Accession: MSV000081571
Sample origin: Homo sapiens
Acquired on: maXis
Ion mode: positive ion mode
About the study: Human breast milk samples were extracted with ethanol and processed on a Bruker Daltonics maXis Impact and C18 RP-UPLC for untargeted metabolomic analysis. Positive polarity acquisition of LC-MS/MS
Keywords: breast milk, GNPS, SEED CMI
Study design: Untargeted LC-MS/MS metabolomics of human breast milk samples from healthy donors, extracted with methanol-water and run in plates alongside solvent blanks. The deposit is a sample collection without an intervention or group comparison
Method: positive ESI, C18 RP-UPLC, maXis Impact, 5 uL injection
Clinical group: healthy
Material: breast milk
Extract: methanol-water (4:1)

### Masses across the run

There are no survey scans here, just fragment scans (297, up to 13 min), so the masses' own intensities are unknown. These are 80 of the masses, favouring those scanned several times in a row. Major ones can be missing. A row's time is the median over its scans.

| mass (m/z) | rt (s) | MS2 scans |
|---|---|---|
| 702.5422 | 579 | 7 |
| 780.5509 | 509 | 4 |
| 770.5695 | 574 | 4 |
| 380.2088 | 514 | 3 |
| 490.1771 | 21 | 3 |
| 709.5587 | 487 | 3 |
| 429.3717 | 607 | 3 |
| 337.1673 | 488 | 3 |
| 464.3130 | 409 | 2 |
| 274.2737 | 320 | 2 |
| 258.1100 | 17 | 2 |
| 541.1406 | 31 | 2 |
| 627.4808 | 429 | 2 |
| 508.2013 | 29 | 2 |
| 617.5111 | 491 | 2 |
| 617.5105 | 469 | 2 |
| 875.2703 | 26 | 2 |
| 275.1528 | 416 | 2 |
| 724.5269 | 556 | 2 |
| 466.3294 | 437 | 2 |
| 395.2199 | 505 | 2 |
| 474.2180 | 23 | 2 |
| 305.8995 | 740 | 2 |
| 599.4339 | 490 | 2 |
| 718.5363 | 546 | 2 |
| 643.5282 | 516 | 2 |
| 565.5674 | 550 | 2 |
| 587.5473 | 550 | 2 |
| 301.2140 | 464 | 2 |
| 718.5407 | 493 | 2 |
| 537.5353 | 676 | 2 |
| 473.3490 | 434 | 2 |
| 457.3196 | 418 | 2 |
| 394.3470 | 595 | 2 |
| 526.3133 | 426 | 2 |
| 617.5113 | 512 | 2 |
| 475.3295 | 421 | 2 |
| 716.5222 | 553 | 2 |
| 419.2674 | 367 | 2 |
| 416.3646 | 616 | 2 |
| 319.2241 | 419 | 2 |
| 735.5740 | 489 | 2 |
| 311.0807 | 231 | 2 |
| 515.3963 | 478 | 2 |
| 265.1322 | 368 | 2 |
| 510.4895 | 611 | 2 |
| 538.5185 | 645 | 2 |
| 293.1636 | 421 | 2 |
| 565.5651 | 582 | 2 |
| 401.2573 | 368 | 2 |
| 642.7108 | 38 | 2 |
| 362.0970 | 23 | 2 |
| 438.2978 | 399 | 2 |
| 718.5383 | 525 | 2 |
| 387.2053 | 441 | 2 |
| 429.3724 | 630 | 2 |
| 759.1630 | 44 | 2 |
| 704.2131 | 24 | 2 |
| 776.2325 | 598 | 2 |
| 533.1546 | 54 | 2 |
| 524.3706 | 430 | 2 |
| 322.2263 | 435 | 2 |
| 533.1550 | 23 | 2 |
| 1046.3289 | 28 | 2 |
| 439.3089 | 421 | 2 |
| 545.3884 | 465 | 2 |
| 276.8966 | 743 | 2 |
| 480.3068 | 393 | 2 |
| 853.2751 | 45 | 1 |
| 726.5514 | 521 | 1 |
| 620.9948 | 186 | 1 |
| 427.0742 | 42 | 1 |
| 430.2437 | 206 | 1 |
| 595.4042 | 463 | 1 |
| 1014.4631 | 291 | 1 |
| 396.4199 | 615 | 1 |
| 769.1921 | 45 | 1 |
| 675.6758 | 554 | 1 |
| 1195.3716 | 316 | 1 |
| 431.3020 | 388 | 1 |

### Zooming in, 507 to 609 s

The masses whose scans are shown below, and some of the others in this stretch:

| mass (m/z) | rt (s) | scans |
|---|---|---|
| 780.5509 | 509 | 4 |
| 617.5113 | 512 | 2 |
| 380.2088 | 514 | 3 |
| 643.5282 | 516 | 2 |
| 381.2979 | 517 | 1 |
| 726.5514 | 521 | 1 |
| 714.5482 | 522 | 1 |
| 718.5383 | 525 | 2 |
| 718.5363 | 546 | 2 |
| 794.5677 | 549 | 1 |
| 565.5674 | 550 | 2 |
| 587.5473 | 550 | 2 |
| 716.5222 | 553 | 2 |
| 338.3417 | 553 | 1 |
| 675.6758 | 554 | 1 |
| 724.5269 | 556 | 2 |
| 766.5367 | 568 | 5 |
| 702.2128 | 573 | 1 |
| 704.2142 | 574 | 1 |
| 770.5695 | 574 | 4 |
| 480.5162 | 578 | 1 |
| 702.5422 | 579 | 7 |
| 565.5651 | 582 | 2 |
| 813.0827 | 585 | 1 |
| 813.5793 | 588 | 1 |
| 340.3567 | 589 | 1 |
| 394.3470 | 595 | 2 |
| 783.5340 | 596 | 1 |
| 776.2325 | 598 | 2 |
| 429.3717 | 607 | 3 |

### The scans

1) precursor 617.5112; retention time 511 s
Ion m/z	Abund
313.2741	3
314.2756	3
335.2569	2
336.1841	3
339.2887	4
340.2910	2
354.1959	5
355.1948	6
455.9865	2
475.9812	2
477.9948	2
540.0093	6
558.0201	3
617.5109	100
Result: Composition C37H70NaO5+; not identified further. A better scan would help confirm this.

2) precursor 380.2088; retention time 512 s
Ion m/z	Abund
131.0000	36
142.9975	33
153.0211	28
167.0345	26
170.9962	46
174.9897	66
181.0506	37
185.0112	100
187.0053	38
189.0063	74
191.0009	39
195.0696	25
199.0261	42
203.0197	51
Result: Likely metal adduct ion.

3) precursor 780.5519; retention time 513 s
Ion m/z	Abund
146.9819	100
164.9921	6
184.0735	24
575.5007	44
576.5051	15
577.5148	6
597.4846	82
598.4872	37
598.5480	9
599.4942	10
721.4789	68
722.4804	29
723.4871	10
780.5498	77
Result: A weak lead: PC 34:2, C42H80NO8P, [M+Na]+.
Fragment ions:
- 146.9819: C2H5NaO4P+
- 164.9921: C2H7NaO5P+
- 577.5148: C35H70NaO4+
- 721.4789: C39H71NaO8P+ (loss of C3H9N)
- 780.5498: C42H80NNaO8P+ (precursor)

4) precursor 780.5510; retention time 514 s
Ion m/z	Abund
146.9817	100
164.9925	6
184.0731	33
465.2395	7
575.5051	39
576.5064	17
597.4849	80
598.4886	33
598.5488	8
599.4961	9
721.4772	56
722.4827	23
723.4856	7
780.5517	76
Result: A weak lead: PC 34:2, C42H80NO8P, [M+Na]+.
Fragment ions:
- 146.9817: C2H5NaO4P+
- 164.9925: C2H7NaO5P+
- 465.2395: C23H39NaO6P+
- 575.5051: C37H67O4+
- 721.4772: C39H71NaO8P+ (loss of C3H9N)
- 780.5517: C42H80NNaO8P+ (precursor)

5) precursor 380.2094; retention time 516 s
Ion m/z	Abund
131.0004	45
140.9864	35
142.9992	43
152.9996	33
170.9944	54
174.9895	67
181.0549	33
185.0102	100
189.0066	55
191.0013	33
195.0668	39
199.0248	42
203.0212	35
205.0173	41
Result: Likely metal adduct ion.

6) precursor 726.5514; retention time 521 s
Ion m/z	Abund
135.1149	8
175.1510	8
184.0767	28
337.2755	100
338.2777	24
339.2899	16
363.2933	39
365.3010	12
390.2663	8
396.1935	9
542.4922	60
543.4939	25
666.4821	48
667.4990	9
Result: Ion formula probably C41H76NO9+. The call may need more than this one scan.
Fragment ions:
- 184.0767: C12H10NO+
- 337.2755: C21H37O3+
- 339.2899: C21H39O3+
- 363.2933: C26H37N+•
- 542.4922: C36H64NO2+

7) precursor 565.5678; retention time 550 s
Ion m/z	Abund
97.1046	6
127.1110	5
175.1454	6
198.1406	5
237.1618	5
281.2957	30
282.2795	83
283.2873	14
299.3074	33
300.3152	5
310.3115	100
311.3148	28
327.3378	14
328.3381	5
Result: [M+H]+ of C36H72N2O2; probably N-[2-(hexadecanoylamino)ethyl]octadecanamide, CCCCCCCCCCCCCCCCCC(=O)NCCNC(=O)CCCCCCCCCCCCCCC or a near isomer.
Fragment ions:
- 127.1110: C8H15O+
- 281.2957: C18H37N2+
- 282.2795: C18H36NO+
- 310.3115: C20H40NO+
- 327.3378: C20H43N2O+

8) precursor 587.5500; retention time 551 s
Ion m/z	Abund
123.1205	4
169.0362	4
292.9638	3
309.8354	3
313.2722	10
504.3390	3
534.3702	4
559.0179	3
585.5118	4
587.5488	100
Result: Elutes with scan 7, and the two masses fit one molecule, C36H72N2O2, as [M+H]+ there and [M+Na]+ here. So this ion is probably C36H72N2NaO2+.

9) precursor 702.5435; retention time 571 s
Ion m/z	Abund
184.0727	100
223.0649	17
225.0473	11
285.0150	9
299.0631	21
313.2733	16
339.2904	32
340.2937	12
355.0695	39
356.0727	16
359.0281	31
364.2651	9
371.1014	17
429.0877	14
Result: Ion formula probably C39H77NO7P+.

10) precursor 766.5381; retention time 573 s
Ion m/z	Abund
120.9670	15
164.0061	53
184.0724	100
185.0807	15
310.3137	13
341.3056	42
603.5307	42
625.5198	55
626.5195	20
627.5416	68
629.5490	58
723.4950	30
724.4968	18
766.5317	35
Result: Ion formula probably C43H77NO8P+. Likely class: Glycerophospholipids.
Fragment ions:
- 184.0724: C5H15NO4P+
- 185.0807: C9H13O4+
- 341.3056: C21H41O3+
- 625.5198: C41H69O4+
- 629.5490: C41H73O4+
- 723.4950: C41H72O8P+ (loss of C2H5N)
- 766.5317: C43H77NO8P+ (precursor)

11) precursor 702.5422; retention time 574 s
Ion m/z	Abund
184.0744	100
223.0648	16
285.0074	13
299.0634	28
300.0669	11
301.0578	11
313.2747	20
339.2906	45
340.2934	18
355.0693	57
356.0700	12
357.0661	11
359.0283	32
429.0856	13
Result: Ion formula probably C39H77NO7P+.

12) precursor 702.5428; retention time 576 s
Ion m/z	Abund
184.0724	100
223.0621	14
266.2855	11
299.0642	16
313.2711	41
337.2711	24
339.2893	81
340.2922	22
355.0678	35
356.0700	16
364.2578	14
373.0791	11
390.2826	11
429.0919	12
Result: Composition C39H77NO7P+; not identified further.

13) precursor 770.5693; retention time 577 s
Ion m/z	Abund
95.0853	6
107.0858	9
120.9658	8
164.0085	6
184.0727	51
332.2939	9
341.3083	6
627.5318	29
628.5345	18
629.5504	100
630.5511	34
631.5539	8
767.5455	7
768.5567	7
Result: Composition C43H81NO8P+; not identified further. Likely class: Glycerophospholipids. A better scan would help confirm this.
Fragment ions:
- 95.0853: C7H11+
- 107.0858: C8H11+
- 184.0727: C5H15NO4P+
- 332.2939: C22H38NO+
- 627.5318: C41H71O4+
- 629.5504: C41H73O4+

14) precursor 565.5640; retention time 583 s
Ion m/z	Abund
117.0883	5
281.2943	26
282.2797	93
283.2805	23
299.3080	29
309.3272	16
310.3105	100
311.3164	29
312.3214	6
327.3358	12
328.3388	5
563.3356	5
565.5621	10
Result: [M+H]+ of C36H72N2O2; a weak lead is N-[2-(hexadecanoylamino)ethyl]octadecanamide, CCCCCCCCCCCCCCCCCC(=O)NCCNC(=O)CCCCCCCCCCCCCCC or something close to it. A better scan would help confirm this.
Fragment ions:
- 281.2943: C18H37N2+
- 282.2797: C18H36NO+
- 309.3272: C20H41N2+
- 310.3105: C20H40NO+
- 327.3358: C20H43N2O+
- 565.5621: C36H73N2O2+ (precursor)

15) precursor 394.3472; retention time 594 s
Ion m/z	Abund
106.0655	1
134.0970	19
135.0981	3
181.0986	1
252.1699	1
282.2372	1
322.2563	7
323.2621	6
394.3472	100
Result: [M+H]+ of C28H43N; probably DODPA, CC(C)(C)CC(C)(C)c1ccc(Nc2ccc(C(C)(C)CC(C)(C)C)cc2)cc1 or a near isomer. Likely class: Benzene and substituted derivatives. A better scan would help confirm this.
Possible structures for C28H43N [M+H]+ (probability):
- 43% DODPA, CC(C)(C)CC(C)(C)c1ccc(Nc2ccc(C(C)(C)CC(C)(C)C)cc2)cc1
- 12% CCCCCC(C)(C)c1ccc(Nc2ccc(C(C)(C)CCCCC)cc2)cc1
- 4% CCC(C)(C)C(C)(C)c1ccc(Nc2ccc(C(C)(C)C(C)(C)CC)cc2)cc1
- 3% CCCC(C)C(C)(C)c1ccc(Nc2ccc(C(C)(C)C(C)CCC)cc2)cc1
- 38% other
Fragment ions:
- 106.0655: C7H8N+
- 134.0970: C9H12N+
- 323.2621: C23H33N+•
- 394.3472: C28H44N+ (precursor)

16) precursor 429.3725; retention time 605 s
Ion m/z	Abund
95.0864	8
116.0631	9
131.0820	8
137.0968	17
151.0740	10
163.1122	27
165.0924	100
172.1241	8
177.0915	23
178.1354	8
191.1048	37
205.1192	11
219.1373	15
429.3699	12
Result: Composition C29H49O2+; not identified further.

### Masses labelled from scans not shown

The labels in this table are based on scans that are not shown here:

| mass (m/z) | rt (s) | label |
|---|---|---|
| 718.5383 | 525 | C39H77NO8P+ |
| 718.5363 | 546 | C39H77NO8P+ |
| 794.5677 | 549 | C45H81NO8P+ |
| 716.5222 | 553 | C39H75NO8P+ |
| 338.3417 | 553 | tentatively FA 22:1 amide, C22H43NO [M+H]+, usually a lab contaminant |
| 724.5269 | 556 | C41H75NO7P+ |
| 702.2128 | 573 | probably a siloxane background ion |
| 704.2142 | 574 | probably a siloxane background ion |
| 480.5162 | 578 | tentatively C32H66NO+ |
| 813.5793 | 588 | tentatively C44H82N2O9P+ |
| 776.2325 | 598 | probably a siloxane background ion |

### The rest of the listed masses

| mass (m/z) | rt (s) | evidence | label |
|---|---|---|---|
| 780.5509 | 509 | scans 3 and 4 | tentatively PC 34:2, C42H80NO8P [M+Na]+ |
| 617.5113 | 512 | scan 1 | probably C37H70NaO5+ |
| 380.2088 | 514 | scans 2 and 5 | probably a metal adduct ion |
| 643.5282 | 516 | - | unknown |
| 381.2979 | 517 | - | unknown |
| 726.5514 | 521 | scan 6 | tentatively C41H76NO9+ |
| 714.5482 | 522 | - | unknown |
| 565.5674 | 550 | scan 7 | likely N-[2-(hexadecanoylamino)ethyl]octadecanamide or an isomer, C36H72N2O2 [M+H]+, usually a lab contaminant |
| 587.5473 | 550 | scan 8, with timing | probably [M+Na]+ of the molecule that gives 565.5674 (likely N-[2-(hexadecanoylamino)ethyl]octadecanamide or an isomer), usually a lab contaminant |
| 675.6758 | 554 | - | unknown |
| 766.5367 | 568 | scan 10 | tentatively C43H77NO8P+ |
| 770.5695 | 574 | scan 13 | probably C43H81NO8P+ |
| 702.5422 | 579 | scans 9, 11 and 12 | tentatively C39H77NO7P+ |
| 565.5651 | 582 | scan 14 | tentatively N-[2-(hexadecanoylamino)ethyl]octadecanamide or an isomer, C36H72N2O2 [M+H]+, usually a lab contaminant |
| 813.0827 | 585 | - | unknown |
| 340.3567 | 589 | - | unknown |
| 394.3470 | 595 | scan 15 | likely DODPA or an isomer, C28H43N [M+H]+, usually a lab contaminant |
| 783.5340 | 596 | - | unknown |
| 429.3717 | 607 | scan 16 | probably C29H49O2+ |

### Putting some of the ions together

- At 550 s, 2 masses probably come from one molecule, likely N-[2-(hexadecanoylamino)ethyl]octadecanamide or an isomer (C36H72N2O2), usually a lab contaminant: 565.5674 [M+H]+ and 587.5473 [M+Na]+.